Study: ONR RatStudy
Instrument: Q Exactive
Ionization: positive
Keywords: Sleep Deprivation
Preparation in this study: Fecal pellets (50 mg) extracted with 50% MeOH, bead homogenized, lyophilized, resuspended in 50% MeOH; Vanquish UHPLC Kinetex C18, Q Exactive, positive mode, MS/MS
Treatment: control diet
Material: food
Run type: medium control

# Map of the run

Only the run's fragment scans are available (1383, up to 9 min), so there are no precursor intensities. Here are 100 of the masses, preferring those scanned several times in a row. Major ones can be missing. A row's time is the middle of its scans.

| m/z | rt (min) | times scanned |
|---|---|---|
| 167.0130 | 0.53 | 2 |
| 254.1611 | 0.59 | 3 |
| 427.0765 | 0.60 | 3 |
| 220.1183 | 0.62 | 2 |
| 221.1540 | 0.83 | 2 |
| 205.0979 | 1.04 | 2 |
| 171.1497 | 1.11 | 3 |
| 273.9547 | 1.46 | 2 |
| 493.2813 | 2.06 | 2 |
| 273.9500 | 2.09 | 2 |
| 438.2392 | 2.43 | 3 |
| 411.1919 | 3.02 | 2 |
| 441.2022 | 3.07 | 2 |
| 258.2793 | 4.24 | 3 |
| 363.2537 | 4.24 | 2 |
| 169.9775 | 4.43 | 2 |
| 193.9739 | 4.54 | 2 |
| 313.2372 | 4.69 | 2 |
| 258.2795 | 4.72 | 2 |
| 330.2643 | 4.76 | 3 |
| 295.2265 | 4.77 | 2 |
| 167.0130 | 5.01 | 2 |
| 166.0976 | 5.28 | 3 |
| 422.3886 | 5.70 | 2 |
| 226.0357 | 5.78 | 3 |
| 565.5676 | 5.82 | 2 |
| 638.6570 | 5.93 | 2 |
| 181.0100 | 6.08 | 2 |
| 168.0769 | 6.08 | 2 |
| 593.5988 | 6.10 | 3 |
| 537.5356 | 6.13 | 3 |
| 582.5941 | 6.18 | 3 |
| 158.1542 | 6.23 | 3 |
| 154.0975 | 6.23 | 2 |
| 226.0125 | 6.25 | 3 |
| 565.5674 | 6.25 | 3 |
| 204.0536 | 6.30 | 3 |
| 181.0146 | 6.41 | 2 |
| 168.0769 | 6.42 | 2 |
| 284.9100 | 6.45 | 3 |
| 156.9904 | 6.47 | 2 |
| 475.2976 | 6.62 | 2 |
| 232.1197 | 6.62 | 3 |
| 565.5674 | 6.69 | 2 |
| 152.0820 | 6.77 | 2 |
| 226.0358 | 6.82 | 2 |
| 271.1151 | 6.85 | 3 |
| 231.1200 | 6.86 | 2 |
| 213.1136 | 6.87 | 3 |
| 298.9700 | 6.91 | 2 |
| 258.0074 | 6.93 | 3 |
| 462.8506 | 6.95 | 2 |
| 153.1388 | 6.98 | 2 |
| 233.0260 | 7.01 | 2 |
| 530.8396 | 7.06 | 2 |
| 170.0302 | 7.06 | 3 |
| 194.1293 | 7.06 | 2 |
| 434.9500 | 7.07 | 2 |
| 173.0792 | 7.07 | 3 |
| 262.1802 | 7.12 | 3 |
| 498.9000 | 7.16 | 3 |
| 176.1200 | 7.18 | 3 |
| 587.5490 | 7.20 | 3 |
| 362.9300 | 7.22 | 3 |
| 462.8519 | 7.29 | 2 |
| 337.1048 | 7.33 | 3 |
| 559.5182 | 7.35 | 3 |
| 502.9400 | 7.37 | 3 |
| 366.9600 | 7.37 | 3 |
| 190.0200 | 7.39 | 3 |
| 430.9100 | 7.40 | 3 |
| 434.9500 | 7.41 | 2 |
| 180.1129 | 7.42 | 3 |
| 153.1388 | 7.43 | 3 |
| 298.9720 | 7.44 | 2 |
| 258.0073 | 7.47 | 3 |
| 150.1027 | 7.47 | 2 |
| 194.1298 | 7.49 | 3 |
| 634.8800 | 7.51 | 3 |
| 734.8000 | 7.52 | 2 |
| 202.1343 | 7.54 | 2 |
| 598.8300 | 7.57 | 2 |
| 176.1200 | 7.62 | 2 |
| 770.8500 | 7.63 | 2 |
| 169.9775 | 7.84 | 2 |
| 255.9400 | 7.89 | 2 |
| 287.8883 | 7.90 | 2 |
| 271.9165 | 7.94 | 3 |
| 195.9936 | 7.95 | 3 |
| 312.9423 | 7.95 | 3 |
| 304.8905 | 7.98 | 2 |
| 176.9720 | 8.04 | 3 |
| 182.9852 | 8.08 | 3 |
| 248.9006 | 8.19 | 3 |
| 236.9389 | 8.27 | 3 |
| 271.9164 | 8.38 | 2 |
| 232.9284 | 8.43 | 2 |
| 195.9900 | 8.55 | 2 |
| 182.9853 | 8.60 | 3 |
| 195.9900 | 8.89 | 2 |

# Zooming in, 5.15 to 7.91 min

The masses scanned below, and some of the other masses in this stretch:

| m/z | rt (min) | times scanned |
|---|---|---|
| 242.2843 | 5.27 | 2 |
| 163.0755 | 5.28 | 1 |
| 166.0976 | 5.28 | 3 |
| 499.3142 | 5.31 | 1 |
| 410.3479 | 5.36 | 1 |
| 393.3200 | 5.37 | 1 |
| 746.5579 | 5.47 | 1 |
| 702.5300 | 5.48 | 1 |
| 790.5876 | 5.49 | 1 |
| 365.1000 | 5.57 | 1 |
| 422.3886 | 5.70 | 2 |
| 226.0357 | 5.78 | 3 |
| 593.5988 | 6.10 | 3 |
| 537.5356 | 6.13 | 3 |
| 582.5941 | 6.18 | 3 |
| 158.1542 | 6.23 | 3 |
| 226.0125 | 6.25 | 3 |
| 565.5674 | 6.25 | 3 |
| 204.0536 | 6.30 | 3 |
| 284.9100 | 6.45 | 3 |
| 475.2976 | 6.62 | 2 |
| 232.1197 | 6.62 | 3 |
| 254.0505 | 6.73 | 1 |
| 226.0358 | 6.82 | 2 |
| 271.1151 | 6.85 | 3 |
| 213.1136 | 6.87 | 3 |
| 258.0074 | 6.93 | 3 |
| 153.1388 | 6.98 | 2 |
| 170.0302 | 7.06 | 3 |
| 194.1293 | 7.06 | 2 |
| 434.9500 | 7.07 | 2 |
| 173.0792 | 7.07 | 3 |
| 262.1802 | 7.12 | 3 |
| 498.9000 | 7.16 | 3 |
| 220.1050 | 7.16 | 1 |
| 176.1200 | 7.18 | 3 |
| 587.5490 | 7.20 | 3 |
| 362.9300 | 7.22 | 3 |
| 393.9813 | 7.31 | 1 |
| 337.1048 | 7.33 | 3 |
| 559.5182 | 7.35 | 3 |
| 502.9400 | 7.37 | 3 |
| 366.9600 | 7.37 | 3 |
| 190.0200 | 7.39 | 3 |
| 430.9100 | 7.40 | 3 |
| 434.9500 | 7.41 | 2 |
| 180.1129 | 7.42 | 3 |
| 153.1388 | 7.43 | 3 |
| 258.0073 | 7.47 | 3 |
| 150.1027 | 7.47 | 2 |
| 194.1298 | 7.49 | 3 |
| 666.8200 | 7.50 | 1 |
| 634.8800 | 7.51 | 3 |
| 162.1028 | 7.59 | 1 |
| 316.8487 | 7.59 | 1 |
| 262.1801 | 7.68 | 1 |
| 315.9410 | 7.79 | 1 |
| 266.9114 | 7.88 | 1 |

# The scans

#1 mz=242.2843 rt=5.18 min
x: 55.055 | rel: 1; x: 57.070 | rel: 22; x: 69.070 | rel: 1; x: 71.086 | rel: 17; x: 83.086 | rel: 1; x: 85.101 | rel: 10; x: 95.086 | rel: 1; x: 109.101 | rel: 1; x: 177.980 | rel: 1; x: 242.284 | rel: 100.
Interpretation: The ion is C16H36N+. Likely class: Organonitrogen compounds.
Peaks: 57.070 C4H9+; 71.086 C5H11+; 85.101 C6H13+; 242.284 precursor

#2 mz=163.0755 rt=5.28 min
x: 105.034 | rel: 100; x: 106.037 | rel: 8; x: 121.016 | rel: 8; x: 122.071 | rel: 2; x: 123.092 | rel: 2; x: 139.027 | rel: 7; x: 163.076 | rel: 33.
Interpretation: Likely formula C10H10O2 ([M+H]+, ion C10H11O2+). This scan alone may not settle the call.
Peaks: 105.034 C7H5O+ (loss of C3H6O); 163.076 precursor
Chance of each structure for C10H10O2 [M+H]+: 0.29 Benzoylacetone, CC(=O)CC(=O)c1ccccc1; 0.12 1-ethyl-3-phenyl-2,4-dioxabicyclo[1.1.0]butane, CCC12OC1(c1ccccc1)O2; 0.10 Allyl benzoate, C=CCOC(=O)c1ccccc1; 0.49 not listed

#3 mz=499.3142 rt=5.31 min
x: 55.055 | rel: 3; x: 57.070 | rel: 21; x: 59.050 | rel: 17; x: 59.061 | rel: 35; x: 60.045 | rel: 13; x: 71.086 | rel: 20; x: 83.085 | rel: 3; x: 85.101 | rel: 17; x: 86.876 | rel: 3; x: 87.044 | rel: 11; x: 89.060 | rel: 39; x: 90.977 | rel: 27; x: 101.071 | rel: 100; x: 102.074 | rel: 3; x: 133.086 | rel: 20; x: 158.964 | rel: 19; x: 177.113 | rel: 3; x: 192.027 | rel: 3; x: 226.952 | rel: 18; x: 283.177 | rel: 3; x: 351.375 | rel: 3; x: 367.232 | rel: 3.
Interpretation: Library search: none. No formula scored well. Low-mass fragments fit 133.086 C6H13O3+, 101.071 C4H9N2O+, 89.060 C4H9O2+, 87.044 C4H7O2+, 85.101 C6H13+, 71.086 C5H11+, 60.045 C2H6NO+, 59.061 C2H7N2+, 59.050 C3H7O+, 57.070 C4H9+.

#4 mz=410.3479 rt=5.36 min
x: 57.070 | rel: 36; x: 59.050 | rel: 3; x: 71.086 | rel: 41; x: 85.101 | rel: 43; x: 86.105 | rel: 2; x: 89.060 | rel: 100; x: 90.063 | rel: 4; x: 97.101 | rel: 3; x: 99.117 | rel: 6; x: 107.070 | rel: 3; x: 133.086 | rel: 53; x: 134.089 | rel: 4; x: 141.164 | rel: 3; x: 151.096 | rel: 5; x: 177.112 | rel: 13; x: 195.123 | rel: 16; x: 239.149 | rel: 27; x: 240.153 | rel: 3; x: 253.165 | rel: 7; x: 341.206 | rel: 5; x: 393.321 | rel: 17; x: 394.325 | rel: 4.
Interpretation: [M+NH4]+ of C21H44O6; a weak lead is 2-[2-[2-[2-(2-undecoxyethoxy)ethoxy]ethoxy]ethoxy]ethanol, CCCCCCCCCCCOCCOCCOCCOCCOCCO or something close to it. Likely class: Organooxygen compounds.
Peaks: 57.070 C4H9+; 71.086 C5H11+; 85.101 C6H13+; 99.117 C7H15+; 151.096 C6H15O4+; 195.123 C8H19O5+; 239.149 C10H23O6+; 253.165 C11H25O6+; 393.321 C21H45O6+ (loss of NH3)

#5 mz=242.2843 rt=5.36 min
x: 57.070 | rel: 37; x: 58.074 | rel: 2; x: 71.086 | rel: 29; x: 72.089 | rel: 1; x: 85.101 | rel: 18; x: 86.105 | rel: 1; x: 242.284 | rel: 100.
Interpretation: The ion is C16H36N+. Likely class: Organonitrogen compounds.
Peaks: 57.070 C4H9+; 71.086 C5H11+; 85.101 C6H13+; 242.284 precursor

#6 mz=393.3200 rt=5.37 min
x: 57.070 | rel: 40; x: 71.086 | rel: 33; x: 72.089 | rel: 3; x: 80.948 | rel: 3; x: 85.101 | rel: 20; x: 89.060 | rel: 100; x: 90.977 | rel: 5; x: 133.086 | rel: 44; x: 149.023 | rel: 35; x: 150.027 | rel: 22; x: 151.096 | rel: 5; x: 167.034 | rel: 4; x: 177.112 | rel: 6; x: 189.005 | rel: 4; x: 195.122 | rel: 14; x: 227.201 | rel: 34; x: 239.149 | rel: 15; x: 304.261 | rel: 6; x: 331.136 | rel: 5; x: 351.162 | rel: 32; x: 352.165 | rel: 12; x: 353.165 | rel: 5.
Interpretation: Elutes with scan 4, and the two masses fit one molecule, C21H44O6, as [M+NH4]+ there and [M+H]+ here. So this ion is probably C21H45O6+.
Peaks: 57.070 C4H9+; 71.086 C5H11+; 85.101 C6H13+; 151.096 C6H15O4+; 195.122 C8H19O5+; 239.149 C10H23O6+
Chance of each structure for C21H44O6 [M+H]+: 0.44 2-[2-[2-[2-(2-undecoxyethoxy)ethoxy]ethoxy]ethoxy]ethanol, CCCCCCCCCCCOCCOCCOCCOCCOCCO; 0.06 CCCCCCCC(C)CCOCCOCCOCCOCCOCCO; 0.06 CCCCCCC(C)CCCOCCOCCOCCOCCOCCO; 0.03 CCCCCC(C)CCCCOCCOCCOCCOCCOCCO; 0.03 CCCCC(C)CCCCCOCCOCCOCCOCCOCCO; 0.38 not listed

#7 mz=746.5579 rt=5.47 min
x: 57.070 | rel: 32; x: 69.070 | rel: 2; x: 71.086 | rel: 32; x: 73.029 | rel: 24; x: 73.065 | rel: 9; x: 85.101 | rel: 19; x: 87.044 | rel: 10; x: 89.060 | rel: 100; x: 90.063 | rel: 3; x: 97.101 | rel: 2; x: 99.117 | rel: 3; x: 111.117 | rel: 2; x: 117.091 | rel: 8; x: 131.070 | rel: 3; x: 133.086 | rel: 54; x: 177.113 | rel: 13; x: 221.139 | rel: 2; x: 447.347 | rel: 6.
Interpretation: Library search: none. No formula scored well. Low-mass fragments fit 89.060 C4H9O2+, 87.044 C4H7O2+, 85.101 C6H13+, 73.065 C4H9O+, 73.029 C3H5O2+, 71.086 C5H11+, 57.070 C4H9+.

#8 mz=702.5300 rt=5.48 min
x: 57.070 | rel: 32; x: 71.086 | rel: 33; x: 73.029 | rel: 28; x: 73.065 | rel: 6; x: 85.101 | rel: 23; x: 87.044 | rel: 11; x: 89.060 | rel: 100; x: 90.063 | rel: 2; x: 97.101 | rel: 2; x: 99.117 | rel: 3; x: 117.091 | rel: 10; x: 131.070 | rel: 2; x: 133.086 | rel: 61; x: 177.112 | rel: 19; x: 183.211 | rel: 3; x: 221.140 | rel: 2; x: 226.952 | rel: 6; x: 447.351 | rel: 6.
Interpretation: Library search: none. No formula scored well. Low-mass fragments fit 89.060 C4H9O2+, 87.044 C4H7O2+, 85.101 C6H13+, 73.065 C4H9O+, 73.029 C3H5O2+, 71.086 C5H11+, 57.070 C4H9+.

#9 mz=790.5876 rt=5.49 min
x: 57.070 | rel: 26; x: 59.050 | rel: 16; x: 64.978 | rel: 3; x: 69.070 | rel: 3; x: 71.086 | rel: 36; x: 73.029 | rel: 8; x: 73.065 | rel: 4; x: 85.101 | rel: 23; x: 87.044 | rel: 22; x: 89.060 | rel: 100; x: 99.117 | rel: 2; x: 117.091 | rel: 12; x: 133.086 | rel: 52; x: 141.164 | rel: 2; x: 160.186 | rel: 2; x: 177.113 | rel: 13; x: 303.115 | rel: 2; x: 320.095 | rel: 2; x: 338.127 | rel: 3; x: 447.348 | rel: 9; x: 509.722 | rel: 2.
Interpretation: Likely formula C39H80O14 ([M+NH4]+, ion C39H84NO14+). Likely class: Organooxygen compounds.
Peaks: 57.070 C4H9+; 59.050 C3H7O+; 71.086 C5H11+; 73.029 C3H5O2+; 85.101 C6H13+; 87.044 C4H7O2+; 89.060 C4H9O2+; 117.091 C6H13O2+; 133.086 C6H13O3+; 177.113 C8H17O4+
Chance of each structure for C39H80O14 [M+NH4]+: 0.26 CCCCCCCCCCCCCOCCOCCOCCOCCOCCOCCOCCOCCOCCOCCOCCOCCOCCO; 0.05 CC(C)CCCCCCCCCCOCCOCCOCCOCCOCCOCCOCCOCCOCCOCCOCCOCCOCCO; 0.69 not listed

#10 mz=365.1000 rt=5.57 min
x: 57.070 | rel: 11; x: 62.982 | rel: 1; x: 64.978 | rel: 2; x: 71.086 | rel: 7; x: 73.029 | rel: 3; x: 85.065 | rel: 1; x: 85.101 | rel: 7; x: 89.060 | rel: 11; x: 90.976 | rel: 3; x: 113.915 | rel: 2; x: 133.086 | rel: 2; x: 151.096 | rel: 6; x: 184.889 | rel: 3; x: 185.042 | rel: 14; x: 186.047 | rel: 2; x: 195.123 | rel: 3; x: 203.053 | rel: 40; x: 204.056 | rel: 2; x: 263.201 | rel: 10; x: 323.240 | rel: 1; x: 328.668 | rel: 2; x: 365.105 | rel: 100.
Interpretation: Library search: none. Candidate ion formulas, none certain: C19H18NaO6+ 0.20. Low-mass fragments fit 133.086 C6H13O3+, 89.060 C4H9O2+, 85.101 C6H13+, 73.029 C3H5O2+, 71.086 C5H11+, 57.070 C4H9+.

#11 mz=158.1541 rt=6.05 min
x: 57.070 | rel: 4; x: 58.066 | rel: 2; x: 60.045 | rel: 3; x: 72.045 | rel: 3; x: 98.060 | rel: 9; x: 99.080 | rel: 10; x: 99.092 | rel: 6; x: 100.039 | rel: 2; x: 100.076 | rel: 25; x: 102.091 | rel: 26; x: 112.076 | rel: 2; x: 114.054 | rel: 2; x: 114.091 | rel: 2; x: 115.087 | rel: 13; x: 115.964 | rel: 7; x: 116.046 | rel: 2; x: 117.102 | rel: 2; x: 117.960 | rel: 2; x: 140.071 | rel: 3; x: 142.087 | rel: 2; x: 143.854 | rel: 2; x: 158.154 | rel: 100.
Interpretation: Likely formula C9H19NO ([M+H]+, ion C9H20NO+).
Peaks: 57.070 C4H9+; 58.066 C3H8N+; 60.045 C2H6NO+ (loss of C7H14); 72.045 C3H6NO+ (loss of C6H14); 99.080 C6H11O+ (loss of C3H9N); 100.076 C5H10NO+ (loss of C4H10); 102.091 C5H12NO+ (loss of C4H8); 114.091 C6H12NO+ (loss of C3H8); 158.154 precursor

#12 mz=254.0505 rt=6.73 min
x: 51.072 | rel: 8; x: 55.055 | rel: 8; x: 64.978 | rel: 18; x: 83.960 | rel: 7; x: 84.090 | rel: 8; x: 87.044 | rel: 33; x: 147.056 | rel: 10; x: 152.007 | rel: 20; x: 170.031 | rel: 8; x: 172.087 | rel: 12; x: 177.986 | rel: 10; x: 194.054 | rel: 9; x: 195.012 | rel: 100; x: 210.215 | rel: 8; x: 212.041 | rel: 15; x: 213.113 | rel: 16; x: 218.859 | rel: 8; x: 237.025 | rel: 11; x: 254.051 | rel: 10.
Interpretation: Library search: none. Candidate ion formulas, none certain: C8H11ClF2N3O2+ 0.72. If right, neutral C8H10ClF2N3O2, [M+H]+. Under C8H11ClF2N3O2+: fragment formulas: 237.025 C8H8ClF2N2O2+, 212.041 C6H9ClF2N3O+, 195.012 C6H6ClF2N2O+, 177.986 C6H3ClF2NO+, 172.087 C7H11FN3O+, 152.007 C5H5ClF2N+, 147.056 C5H8FN2O2+, 87.044 C4H7O2+, 55.055 C4H7+. Precursor loses C2H2O to 212.041.

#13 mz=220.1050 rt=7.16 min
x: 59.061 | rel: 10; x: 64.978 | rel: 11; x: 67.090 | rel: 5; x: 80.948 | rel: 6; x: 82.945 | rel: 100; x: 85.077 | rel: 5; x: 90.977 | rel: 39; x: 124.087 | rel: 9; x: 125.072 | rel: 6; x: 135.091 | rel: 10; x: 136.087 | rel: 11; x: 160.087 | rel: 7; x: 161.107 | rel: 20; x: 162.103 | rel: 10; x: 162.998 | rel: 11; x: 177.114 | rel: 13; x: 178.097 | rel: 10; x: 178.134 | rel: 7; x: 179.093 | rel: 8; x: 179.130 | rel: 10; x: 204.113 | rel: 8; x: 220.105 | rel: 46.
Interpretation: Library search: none. No formula scored well. Low-mass fragments fit 135.091 C8H11N2+, 125.072 C6H9N2O+, 85.077 C4H9N2+, 59.061 C2H7N2+.

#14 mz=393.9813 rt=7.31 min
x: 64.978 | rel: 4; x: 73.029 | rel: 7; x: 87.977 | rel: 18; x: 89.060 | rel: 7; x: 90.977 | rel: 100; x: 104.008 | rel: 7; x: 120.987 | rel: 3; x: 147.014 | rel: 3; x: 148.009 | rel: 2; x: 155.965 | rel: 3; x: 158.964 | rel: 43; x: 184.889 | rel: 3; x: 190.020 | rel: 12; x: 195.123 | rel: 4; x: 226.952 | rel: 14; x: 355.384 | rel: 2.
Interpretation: Reads as inorganic or metal-containing ion.

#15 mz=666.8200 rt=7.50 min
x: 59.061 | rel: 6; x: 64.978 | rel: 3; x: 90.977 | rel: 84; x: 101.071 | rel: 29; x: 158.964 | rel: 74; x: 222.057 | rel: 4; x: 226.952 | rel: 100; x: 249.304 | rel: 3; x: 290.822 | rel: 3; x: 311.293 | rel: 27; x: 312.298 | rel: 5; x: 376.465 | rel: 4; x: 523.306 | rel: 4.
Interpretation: Reads as inorganic or metal-containing ion.

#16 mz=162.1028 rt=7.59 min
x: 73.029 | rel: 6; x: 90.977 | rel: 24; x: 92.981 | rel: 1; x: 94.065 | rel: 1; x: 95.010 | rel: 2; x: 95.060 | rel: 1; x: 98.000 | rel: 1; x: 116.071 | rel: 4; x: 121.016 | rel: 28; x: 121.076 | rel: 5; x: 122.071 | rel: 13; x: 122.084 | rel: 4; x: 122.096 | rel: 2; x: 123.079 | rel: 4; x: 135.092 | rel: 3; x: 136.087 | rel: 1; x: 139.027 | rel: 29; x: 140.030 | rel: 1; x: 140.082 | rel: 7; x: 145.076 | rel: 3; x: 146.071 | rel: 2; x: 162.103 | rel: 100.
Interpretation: The ion is C9H12N3+. This scan alone may not settle the call.

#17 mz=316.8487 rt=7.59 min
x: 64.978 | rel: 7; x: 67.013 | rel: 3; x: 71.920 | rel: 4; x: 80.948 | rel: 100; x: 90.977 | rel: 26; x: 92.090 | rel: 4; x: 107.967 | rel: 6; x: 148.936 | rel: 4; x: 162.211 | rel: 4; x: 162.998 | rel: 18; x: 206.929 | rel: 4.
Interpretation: Reads as inorganic or metal-containing ion.

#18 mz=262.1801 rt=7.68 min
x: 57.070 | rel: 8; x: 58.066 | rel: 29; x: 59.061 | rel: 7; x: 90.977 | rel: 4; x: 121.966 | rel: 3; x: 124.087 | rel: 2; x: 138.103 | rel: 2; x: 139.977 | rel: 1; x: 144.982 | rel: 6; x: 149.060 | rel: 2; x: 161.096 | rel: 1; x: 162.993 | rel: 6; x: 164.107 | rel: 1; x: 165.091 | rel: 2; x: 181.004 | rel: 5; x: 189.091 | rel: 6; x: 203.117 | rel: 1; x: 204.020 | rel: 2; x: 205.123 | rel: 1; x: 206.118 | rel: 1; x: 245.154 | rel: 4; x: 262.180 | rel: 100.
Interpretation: The ion is C16H24NO2+.
Peaks: 57.070 C4H9+; 58.066 C3H8N+; 149.060 C9H9O2+; 161.096 C11H13O+; 164.107 C10H14NO+ (loss of C6H10O); 165.091 C10H13O2+ (loss of C6H11N); 189.091 C12H13O2+ (loss of C4H11N); 205.123 C13H17O2+ (loss of C3H7N); 206.118 C12H16NO2+ (loss of C4H8); 245.154 C16H21O2+ (loss of NH3); 262.180 precursor

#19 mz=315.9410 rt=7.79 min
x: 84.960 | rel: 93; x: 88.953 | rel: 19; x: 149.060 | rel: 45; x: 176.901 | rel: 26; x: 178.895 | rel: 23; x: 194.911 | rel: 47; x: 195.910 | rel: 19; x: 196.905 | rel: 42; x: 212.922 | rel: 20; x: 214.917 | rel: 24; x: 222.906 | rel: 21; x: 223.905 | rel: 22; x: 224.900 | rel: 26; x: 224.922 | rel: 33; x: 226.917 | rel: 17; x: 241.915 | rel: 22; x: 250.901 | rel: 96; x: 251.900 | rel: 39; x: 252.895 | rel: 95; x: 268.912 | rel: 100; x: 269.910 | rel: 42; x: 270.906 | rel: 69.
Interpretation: Reads as inorganic or metal-containing ion.

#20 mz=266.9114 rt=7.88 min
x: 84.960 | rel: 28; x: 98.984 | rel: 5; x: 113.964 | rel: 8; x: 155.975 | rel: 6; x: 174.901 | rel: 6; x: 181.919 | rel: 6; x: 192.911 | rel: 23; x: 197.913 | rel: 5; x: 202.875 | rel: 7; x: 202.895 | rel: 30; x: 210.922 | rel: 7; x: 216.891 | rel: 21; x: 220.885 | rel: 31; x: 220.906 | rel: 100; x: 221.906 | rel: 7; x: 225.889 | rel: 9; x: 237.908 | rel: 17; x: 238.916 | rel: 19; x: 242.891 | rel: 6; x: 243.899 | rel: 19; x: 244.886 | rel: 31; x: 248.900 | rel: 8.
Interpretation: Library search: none. No formula scored well. Precursor loses CO to 238.916, CH2O2 to 220.906, CH2O2 + H2O to 202.895, C2H2O3 to 192.911.

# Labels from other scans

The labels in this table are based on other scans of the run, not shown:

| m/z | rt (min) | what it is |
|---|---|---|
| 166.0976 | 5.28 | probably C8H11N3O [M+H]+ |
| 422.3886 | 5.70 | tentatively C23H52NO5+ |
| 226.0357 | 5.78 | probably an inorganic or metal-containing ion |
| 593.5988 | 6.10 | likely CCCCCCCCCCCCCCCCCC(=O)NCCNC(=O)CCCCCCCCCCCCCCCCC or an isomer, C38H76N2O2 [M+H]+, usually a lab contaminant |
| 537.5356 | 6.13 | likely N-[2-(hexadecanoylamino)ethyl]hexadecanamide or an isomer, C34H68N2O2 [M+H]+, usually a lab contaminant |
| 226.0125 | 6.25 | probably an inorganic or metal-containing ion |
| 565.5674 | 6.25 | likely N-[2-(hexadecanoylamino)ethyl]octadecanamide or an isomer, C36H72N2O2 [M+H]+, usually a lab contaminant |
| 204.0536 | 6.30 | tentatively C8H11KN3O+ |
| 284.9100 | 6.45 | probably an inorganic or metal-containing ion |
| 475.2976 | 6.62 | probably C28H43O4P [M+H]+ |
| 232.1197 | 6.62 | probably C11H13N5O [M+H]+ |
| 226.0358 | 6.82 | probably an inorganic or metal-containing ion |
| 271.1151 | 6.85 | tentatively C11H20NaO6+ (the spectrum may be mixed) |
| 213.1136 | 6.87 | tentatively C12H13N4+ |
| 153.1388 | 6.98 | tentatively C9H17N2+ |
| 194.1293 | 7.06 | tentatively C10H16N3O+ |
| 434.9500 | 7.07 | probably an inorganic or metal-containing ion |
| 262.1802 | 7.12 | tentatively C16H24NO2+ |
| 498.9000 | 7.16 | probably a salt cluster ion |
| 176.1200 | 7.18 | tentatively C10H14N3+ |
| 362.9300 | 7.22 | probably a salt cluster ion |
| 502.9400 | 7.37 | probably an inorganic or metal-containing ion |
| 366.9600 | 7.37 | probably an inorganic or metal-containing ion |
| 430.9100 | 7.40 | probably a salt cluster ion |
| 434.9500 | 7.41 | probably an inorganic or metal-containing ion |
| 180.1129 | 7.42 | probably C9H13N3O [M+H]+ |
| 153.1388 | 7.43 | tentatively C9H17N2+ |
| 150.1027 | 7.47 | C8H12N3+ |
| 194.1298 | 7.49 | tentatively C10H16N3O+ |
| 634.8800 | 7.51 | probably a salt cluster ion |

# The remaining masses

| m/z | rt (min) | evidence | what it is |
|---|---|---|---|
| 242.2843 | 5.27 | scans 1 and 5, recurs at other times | C16H36N+ (perhaps background, or a peak's tail) |
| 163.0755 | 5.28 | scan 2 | probably C10H10O2 [M+H]+ |
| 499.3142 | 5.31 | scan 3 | unlabelled |
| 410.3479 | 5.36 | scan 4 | tentatively 2-[2-[2-[2-(2-undecoxyethoxy)ethoxy]ethoxy]ethoxy]ethanol or an isomer, C21H44O6 [M+NH4]+, usually a lab contaminant |
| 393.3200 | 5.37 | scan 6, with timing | probably [M+H]+ of the molecule that gives 410.3479 (C21H44O6), usually a lab contaminant |
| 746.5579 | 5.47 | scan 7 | unlabelled |
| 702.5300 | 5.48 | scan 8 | unlabelled |
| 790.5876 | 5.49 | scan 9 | probably C39H80O14 [M+NH4]+ |
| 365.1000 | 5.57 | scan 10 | unlabelled |
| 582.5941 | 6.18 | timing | probably [M+NH4]+ of the molecule that gives 565.5674 (likely N-[2-(hexadecanoylamino)ethyl]octadecanamide or an isomer), usually a lab contaminant |
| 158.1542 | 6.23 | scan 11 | probably C9H19NO [M+H]+ |
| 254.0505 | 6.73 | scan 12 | unlabelled |
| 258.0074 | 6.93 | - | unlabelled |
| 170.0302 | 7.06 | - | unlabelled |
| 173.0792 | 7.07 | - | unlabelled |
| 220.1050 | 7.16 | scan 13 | unlabelled |
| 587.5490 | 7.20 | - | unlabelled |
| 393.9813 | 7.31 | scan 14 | probably an inorganic or metal-containing ion |
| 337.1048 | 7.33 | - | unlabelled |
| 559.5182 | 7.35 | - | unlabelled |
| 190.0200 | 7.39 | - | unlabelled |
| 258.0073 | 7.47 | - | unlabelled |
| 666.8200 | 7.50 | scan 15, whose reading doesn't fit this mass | unlabelled |
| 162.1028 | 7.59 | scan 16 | probably C9H12N3+ |
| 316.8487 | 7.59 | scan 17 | probably an inorganic or metal-containing ion |
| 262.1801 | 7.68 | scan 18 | C16H24NO2+ |
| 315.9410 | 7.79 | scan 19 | probably an inorganic or metal-containing ion |
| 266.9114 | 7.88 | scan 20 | unlabelled |

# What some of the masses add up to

- At 5.36 min, 2 masses probably come from one molecule, tentatively 2-[2-[2-[2-(2-undecoxyethoxy)ethoxy]ethoxy]ethoxy]ethanol or an isomer (C21H44O6), usually a lab contaminant: 410.3479 [M+NH4]+ and 393.3200 [M+H]+.
- At 6.25 min, 2 masses probably come from one molecule, likely N-[2-(hexadecanoylamino)ethyl]octadecanamide or an isomer (C36H72N2O2), usually a lab contaminant: 565.5674 [M+H]+ and 582.5941 [M+NH4]+.